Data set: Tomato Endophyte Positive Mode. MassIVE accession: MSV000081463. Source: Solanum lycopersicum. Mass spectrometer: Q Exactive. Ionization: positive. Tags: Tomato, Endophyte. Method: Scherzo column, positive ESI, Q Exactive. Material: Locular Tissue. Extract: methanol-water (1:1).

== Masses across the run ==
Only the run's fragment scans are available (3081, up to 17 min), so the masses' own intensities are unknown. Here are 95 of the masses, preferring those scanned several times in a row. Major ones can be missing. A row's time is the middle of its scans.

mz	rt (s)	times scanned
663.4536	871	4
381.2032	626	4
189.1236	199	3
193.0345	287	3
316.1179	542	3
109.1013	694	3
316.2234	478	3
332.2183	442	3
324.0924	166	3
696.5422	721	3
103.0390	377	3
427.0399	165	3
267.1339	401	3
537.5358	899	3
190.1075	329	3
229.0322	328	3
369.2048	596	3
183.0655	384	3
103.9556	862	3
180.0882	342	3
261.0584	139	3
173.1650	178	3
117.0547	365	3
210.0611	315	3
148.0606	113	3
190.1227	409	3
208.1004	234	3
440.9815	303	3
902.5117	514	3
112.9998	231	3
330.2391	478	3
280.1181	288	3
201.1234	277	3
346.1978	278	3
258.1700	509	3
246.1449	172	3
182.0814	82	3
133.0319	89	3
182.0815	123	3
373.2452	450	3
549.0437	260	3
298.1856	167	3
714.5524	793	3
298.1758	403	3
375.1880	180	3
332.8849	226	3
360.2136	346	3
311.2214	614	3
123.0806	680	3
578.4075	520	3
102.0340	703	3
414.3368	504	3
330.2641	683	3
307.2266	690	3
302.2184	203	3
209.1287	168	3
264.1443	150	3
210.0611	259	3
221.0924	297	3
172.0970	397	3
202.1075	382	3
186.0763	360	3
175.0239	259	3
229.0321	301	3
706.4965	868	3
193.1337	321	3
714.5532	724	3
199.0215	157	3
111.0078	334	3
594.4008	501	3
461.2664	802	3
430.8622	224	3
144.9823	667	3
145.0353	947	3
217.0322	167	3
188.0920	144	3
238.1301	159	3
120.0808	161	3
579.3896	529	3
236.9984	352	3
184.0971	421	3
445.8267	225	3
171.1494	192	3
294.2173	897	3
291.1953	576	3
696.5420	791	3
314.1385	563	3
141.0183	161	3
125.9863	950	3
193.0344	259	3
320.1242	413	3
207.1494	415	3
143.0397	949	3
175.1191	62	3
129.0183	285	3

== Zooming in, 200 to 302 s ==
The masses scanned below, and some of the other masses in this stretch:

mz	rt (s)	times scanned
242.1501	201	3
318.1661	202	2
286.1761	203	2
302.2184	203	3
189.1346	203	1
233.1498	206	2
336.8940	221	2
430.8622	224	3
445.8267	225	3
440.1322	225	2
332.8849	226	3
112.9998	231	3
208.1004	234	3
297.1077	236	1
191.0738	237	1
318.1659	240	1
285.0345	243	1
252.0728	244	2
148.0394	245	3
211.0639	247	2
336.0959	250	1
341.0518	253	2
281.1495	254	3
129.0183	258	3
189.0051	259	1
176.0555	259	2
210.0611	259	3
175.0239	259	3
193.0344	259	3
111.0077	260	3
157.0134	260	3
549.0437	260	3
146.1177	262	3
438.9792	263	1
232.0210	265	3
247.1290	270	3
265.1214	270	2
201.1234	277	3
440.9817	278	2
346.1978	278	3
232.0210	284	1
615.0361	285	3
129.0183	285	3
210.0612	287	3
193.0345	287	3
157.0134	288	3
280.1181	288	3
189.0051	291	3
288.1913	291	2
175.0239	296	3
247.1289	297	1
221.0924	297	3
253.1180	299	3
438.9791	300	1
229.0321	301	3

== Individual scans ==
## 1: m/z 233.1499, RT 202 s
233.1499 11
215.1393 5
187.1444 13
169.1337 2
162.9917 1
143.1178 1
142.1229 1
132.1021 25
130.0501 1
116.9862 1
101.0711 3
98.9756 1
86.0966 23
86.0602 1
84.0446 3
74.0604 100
Likely formula C10H20N2O4 ([M+H]+, ion C10H21N2O4+). (p = 0.98).
Peak assignments:
  74.0604 = C3H8NO+
  86.0966 = C5H12N+
  132.1021 = C6H14NO2+
  187.1444 = C9H19N2O2+ (loss of CH2O2)
  215.1393 = C10H19N2O3+ (loss of H2O)
  233.1499 = C10H21N2O4+ (precursor)

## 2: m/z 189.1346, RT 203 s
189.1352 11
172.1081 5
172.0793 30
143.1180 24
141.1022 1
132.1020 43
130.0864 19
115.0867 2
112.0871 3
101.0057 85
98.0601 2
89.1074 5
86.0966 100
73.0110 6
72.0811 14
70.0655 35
Likely formula C7H16N4O2 ([M+H]+, ion C7H17N4O2+). (p = 0.83).
Peak assignments:
  70.0655 = C4H8N+
  72.0811 = C4H10N+
  86.0966 = C5H12N+
  89.1074 = C4H13N2+
  130.0864 = C6H12NO2+ (loss of CH5N3)
  132.1020 = C6H14NO2+ (loss of CH3N3)
  172.1081 = C7H14N3O2+ (loss of NH3)
  189.1352 = C7H17N4O2+ (precursor)

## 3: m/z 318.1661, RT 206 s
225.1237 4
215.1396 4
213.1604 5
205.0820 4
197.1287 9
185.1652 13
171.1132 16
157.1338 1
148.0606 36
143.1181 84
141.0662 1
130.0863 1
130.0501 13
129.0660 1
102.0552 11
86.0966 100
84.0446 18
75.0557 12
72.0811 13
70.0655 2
Tentatively Leu-Gly-Glu, CC(C)CC(N)C(=O)NCC(=O)NC(CCC(=O)O)C(=O)O or a related isomer (C13H23N3O6, [M+H]+). (p = 0.51). Class: Polypeptides.
Peak assignments:
  72.0811 = C4H10N+
  75.0557 = C2H7N2O+
  84.0446 = C4H6NO+
  86.0966 = C5H12N+
  102.0552 = C4H8NO2+
  130.0501 = C5H8NO3+
  143.1181 = C7H15N2O+
  148.0606 = C5H10NO4+
  171.1132 = C8H15N2O2+
  185.1652 = C10H21N2O+
  197.1287 = C10H17N2O2+
  213.1604 = C11H21N2O2+

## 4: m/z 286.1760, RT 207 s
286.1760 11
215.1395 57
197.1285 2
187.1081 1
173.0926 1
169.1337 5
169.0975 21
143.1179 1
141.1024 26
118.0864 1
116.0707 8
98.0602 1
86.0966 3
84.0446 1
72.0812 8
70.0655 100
Tentatively Ala-Pro-Val, CC(N)C(=O)N1CCCC1C(=O)NC(C(=O)O)C(C)C or a related isomer (C13H23N3O4, [M+H]+). (p = 0.66).
Peak assignments:
  70.0655 = C4H8N+
  72.0812 = C4H10N+
  116.0707 = C5H10NO2+
  141.1024 = C7H13N2O+
  169.0975 = C8H13N2O2+
  169.1337 = C9H17N2O+
  215.1395 = C10H19N2O3+ (loss of C3H5NO)
  286.1760 = C13H24N3O4+ (precursor)

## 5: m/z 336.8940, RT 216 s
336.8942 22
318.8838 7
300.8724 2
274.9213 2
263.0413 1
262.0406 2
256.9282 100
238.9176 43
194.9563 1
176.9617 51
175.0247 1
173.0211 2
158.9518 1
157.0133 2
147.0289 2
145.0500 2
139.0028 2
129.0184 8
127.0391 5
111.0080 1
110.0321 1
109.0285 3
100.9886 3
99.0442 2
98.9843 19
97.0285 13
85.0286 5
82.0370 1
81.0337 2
Likely inorganic or metal-containing ion. (p = 0.80)

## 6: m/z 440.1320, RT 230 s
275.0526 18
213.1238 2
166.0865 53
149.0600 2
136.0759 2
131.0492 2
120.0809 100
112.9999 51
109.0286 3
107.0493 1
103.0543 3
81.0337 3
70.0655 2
Formula candidates: C21H23NNaO8+ 0.70. If right, neutral C21H23NO8, [M+Na]+. Under C21H23NNaO8+: assigned ions: 275.0526 C12H12NaO6+, 166.0865 C9H12NO2+, 120.0809 C8H10N+.

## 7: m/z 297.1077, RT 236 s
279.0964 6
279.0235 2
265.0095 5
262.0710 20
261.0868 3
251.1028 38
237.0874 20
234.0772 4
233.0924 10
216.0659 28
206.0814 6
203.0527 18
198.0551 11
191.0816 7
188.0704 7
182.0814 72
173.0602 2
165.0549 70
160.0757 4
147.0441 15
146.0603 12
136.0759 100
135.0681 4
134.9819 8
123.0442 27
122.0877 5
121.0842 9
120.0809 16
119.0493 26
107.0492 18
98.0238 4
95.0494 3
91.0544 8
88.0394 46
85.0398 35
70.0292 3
Likely Aspartyltyrosine, NC(CC(=O)O)C(=O)NC(Cc1ccc(O)cc1)C(=O)O or a close isomer (C13H16N2O6, [M+H]+). (p = 0.73).
Peak assignments:
  85.0398 = C3H5N2O+
  88.0394 = C3H6NO2+
  91.0544 = C7H7+
  107.0492 = C7H7O+
  119.0493 = C8H7O+
  120.0809 = C8H10N+
  123.0442 = C7H7O2+
  136.0759 = C8H10NO+
  146.0603 = C9H8NO+
  147.0441 = C9H7O2+
  160.0757 = C10H10NO+
  165.0549 = C9H9O3+
  182.0814 = C9H12NO3+
  188.0704 = C11H10NO2+
  191.0816 = C10H11N2O2+
  198.0551 = C12H8NO2+
  206.0814 = C11H12NO3+ (loss of C2H5NO3)
  216.0659 = C12H10NO3+
  233.0924 = C12H13N2O3+ (loss of CH2O2 + H2O)
  237.0874 = C11H13N2O4+ (loss of C2H4O2)
  251.1028 = C12H15N2O4+ (loss of CH2O2)
  262.0710 = C13H12NO5+ (loss of H2O + NH3)

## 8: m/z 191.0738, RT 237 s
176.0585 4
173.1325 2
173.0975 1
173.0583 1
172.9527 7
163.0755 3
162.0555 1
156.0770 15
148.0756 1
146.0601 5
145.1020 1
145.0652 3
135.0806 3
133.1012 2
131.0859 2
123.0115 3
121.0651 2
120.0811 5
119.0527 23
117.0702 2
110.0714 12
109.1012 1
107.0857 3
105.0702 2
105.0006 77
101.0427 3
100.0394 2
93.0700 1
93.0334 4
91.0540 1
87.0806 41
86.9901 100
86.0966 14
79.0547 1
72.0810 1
By mass alone: 87.0806 C5H11O+.

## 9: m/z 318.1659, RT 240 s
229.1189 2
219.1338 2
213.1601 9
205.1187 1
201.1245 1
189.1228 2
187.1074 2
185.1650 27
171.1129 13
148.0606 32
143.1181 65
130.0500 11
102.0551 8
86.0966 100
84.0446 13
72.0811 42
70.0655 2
Tentatively Leu-Gly-Glu, CC(C)CC(N)C(=O)NCC(=O)NC(CCC(=O)O)C(=O)O or a related isomer (C13H23N3O6, [M+H]+). (p = 0.51).
Peak assignments:
  72.0811 = C4H10N+
  84.0446 = C4H6NO+
  86.0966 = C5H12N+
  102.0551 = C4H8NO2+
  130.0500 = C5H8NO3+
  143.1181 = C7H15N2O+
  148.0606 = C5H10NO4+
  171.1129 = C8H15N2O2+
  185.1650 = C10H21N2O+
  213.1601 = C11H21N2O2+

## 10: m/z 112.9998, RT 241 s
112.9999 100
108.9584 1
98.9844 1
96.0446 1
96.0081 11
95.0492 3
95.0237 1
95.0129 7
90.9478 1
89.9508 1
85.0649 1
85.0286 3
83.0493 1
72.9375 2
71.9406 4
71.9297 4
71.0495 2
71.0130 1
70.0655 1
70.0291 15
Likely formula CH5O4P ([M+H]+, ion CH6O4P+).

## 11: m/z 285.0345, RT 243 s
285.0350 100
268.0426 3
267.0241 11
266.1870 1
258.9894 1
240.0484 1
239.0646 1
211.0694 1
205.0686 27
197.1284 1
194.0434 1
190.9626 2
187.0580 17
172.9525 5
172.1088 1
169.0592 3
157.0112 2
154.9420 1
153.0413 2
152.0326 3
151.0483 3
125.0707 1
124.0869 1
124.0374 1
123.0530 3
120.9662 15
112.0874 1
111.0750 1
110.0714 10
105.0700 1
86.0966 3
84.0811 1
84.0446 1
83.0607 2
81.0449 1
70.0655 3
Precursor loses H2O to 267.0241, HPO3 to 205.0686, H3PO4 to 187.0580. By mass alone: 84.0446 C4H6NO+, 83.0607 C4H7N2+, 70.0655 C4H8N+.

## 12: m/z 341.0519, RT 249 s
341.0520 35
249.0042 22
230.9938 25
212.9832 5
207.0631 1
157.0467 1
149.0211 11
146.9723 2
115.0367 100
Likely O=S(=O)(O)CC1OC(OCC(O)CO)C(O)C(O)C1O or a close isomer (C9H18O10S, [M+Na]+). (p = 0.71). Class: Glycerolipids.
Peak assignments:
  115.0367 = C3H8NaO3+
  249.0042 = C6H10NaO7S+ (loss of C3H8O3)
  341.0520 = C9H18NaO10S+ (precursor)

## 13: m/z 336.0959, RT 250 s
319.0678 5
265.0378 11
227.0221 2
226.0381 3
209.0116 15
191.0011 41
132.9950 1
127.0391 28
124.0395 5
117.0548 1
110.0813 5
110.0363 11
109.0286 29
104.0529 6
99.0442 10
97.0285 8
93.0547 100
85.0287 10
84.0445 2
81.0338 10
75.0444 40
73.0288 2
Appears at about the same time as scan 12, and the two masses fit one molecule, C9H18O10S, as [M+Na]+ there and [M+NH4]+ here. Tentatively O=S(=O)(O)CC1OC(OCC(O)CO)C(O)C(O)C1O or a related isomer (C9H18O10S, [M+NH4]+). (p = 0.68).
Peak assignments:
  75.0444 = C3H7O2+
  81.0338 = C5H5O+
  85.0287 = C4H5O2+
  93.0547 = C3H9O3+
  97.0285 = C5H5O2+
  99.0442 = C5H7O2+
  109.0286 = C6H5O2+
  110.0363 = C6H6O2+•
  127.0391 = C6H7O3+
  191.0011 = C6H7O5S+
  209.0116 = C6H9O6S+
  265.0378 = C9H13O7S+

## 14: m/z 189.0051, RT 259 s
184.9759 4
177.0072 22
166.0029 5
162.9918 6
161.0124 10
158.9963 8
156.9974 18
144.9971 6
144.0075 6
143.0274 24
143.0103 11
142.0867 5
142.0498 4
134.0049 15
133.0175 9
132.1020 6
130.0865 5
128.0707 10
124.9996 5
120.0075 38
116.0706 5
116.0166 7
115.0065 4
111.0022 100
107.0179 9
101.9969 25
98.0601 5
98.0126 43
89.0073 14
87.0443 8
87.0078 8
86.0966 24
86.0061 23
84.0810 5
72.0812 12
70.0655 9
Unassigned.

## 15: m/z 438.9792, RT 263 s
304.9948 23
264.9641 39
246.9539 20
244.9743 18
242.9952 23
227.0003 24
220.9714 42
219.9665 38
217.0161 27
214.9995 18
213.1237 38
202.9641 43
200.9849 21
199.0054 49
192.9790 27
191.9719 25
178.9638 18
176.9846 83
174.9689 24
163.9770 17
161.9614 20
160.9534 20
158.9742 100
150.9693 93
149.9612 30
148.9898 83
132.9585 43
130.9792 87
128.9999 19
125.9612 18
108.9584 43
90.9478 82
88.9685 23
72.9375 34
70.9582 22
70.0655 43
Likely inorganic or metal-containing ion. (p = 0.80)

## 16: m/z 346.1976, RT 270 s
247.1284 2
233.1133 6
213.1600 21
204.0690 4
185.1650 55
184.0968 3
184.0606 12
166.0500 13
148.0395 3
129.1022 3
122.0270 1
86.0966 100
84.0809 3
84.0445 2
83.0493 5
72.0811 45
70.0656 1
Likely formula C15H27N3O6 ([M+H]+, ion C15H28N3O6+). (p = 0.96).
Peak assignments:
  72.0811 = C4H10N+
  83.0493 = C5H7O+
  86.0966 = C5H12N+
  166.0500 = C8H8NO3+
  184.0606 = C8H10NO4+
  185.1650 = C10H21N2O+
  213.1600 = C11H21N2O2+
  233.1133 = C9H17N2O5+

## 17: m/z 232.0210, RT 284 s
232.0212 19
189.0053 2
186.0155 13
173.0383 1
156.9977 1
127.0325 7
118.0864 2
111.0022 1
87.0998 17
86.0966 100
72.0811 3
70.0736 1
The ion is C7H10N3O2S2+. A better scan would help confirm this. Much of the strong signal is not assigned to this ion.

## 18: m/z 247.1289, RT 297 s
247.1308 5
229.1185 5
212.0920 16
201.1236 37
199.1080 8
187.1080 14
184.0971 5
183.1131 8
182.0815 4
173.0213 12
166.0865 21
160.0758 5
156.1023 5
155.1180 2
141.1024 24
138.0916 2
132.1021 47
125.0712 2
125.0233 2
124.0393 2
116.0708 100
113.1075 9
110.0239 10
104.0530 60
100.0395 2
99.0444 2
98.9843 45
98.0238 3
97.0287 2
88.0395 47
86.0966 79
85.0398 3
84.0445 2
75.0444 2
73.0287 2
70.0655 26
Tentatively Asp-Ile, CCC(C)C(NC(=O)C(N)CC(=O)O)C(=O)O or a related isomer (C10H18N2O5, [M+H]+). (p = 0.61).
Peak assignments:
  70.0655 = C4H8N+
  86.0966 = C5H12N+
  88.0395 = C3H6NO2+
  110.0239 = C5H4NO2+
  113.1075 = C6H13N2+
  116.0708 = C5H10NO2+
  132.1021 = C6H14NO2+
  141.1024 = C7H13N2O+
  156.1023 = C8H14NO2+ (loss of C2H5NO3)
  166.0865 = C9H12NO2+
  183.1131 = C9H15N2O2+ (loss of CH2O2 + H2O)
  184.0971 = C9H14NO3+ (loss of CH5NO2)
  187.1080 = C8H15N2O3+ (loss of C2H4O2)
  199.1080 = C9H15N2O3+ (loss of CH4O2)
  201.1236 = C9H17N2O3+ (loss of CH2O2)
  212.0920 = C10H14NO4+ (loss of H2O + NH3)
  229.1185 = C10H17N2O4+ (loss of H2O)
  247.1308 = C10H19N2O5+ (precursor)

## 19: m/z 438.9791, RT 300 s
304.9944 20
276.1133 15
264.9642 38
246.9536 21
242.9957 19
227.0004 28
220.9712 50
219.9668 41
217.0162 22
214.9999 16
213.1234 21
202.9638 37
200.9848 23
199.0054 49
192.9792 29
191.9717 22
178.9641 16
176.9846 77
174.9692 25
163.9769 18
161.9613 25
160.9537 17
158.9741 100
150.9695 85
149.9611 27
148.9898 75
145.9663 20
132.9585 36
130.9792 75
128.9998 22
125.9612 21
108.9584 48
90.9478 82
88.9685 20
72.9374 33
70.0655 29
Likely inorganic or metal-containing ion. (p = 0.80)

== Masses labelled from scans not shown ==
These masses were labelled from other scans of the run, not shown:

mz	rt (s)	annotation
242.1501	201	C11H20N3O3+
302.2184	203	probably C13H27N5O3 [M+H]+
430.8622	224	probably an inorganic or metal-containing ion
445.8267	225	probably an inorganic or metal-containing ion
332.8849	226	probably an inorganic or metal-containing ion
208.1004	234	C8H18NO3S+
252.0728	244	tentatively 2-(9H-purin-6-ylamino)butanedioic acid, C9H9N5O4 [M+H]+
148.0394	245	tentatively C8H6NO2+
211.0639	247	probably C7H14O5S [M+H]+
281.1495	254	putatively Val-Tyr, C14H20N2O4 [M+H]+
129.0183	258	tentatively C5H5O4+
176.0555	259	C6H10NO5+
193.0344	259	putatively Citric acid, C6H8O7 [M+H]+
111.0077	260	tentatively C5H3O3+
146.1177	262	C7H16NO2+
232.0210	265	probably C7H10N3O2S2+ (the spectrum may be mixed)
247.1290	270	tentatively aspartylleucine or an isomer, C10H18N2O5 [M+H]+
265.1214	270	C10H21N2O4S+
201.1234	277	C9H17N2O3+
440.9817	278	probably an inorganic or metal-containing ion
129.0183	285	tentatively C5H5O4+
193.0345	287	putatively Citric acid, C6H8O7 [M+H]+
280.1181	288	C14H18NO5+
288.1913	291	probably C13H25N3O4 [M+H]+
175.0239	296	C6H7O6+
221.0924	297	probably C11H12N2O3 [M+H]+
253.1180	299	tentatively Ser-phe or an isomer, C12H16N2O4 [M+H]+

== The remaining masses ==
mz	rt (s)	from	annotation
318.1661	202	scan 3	tentatively Leu-Gly-Glu or an isomer, C13H23N3O6 [M+H]+
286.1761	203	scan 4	tentatively Ala-Pro-Val or an isomer, C13H23N3O4 [M+H]+
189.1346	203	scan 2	probably C7H16N4O2 [M+H]+
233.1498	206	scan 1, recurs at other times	probably C10H20N2O4 [M+H]+ (perhaps background, or a peak's tail)
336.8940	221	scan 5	probably an inorganic or metal-containing ion
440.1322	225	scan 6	unassigned
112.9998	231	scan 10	probably CH5O4P [M+H]+
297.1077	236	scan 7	likely Aspartyltyrosine or an isomer, C13H16N2O6 [M+H]+
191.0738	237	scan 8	unassigned
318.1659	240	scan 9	tentatively Leu-Gly-Glu or an isomer, C13H23N3O6 [M+H]+
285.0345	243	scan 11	unassigned
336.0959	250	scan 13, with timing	probably [M+NH4]+ of the molecule that gives 341.0518 (likely O=S(=O)(O)CC1OC(OCC(O)CO)C(O)C(O)C1O or an isomer)
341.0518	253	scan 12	likely O=S(=O)(O)CC1OC(OCC(O)CO)C(O)C(O)C1O or an isomer, C9H18O10S [M+Na]+
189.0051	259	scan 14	unassigned
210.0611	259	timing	probably [M+NH4]+ of the molecule that gives 193.0344 (putatively Citric acid)
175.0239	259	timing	probably [M+H-H2O]+ of the molecule that gives 193.0344 (putatively Citric acid)
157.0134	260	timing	probably [M+H-2H2O]+ of the molecule that gives 193.0344 (putatively Citric acid)
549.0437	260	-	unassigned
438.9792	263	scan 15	probably an inorganic or metal-containing ion
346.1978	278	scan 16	probably C15H27N3O6 [M+H]+
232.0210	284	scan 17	probably C7H10N3O2S2+ (the spectrum may be mixed)
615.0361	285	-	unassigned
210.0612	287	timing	probably [M+NH4]+ of the molecule that gives 193.0345 (putatively Citric acid)
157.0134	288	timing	probably [M+H-2H2O]+ of the molecule that gives 193.0345 (putatively Citric acid)
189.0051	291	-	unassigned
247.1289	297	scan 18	tentatively Asp-Ile or an isomer, C10H18N2O5 [M+H]+
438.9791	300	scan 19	probably an inorganic or metal-containing ion
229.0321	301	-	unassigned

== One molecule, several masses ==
- At 253 s, 2 masses probably come from one molecule, likely O=S(=O)(O)CC1OC(OCC(O)CO)C(O)C(O)C1O or an isomer (C9H18O10S): 341.0518 [M+Na]+ and 336.0959 [M+NH4]+.
- At 259 s, 4 masses probably come from one molecule, putatively Citric acid (C6H8O7): 193.0344 [M+H]+, 210.0611 [M+NH4]+, 175.0239 [M+H-H2O]+ and 157.0134 [M+H-2H2O]+.
- At 287 s, 3 masses probably come from one molecule, putatively Citric acid (C6H8O7): 193.0345 [M+H]+, 210.0612 [M+NH4]+ and 157.0134 [M+H-2H2O]+.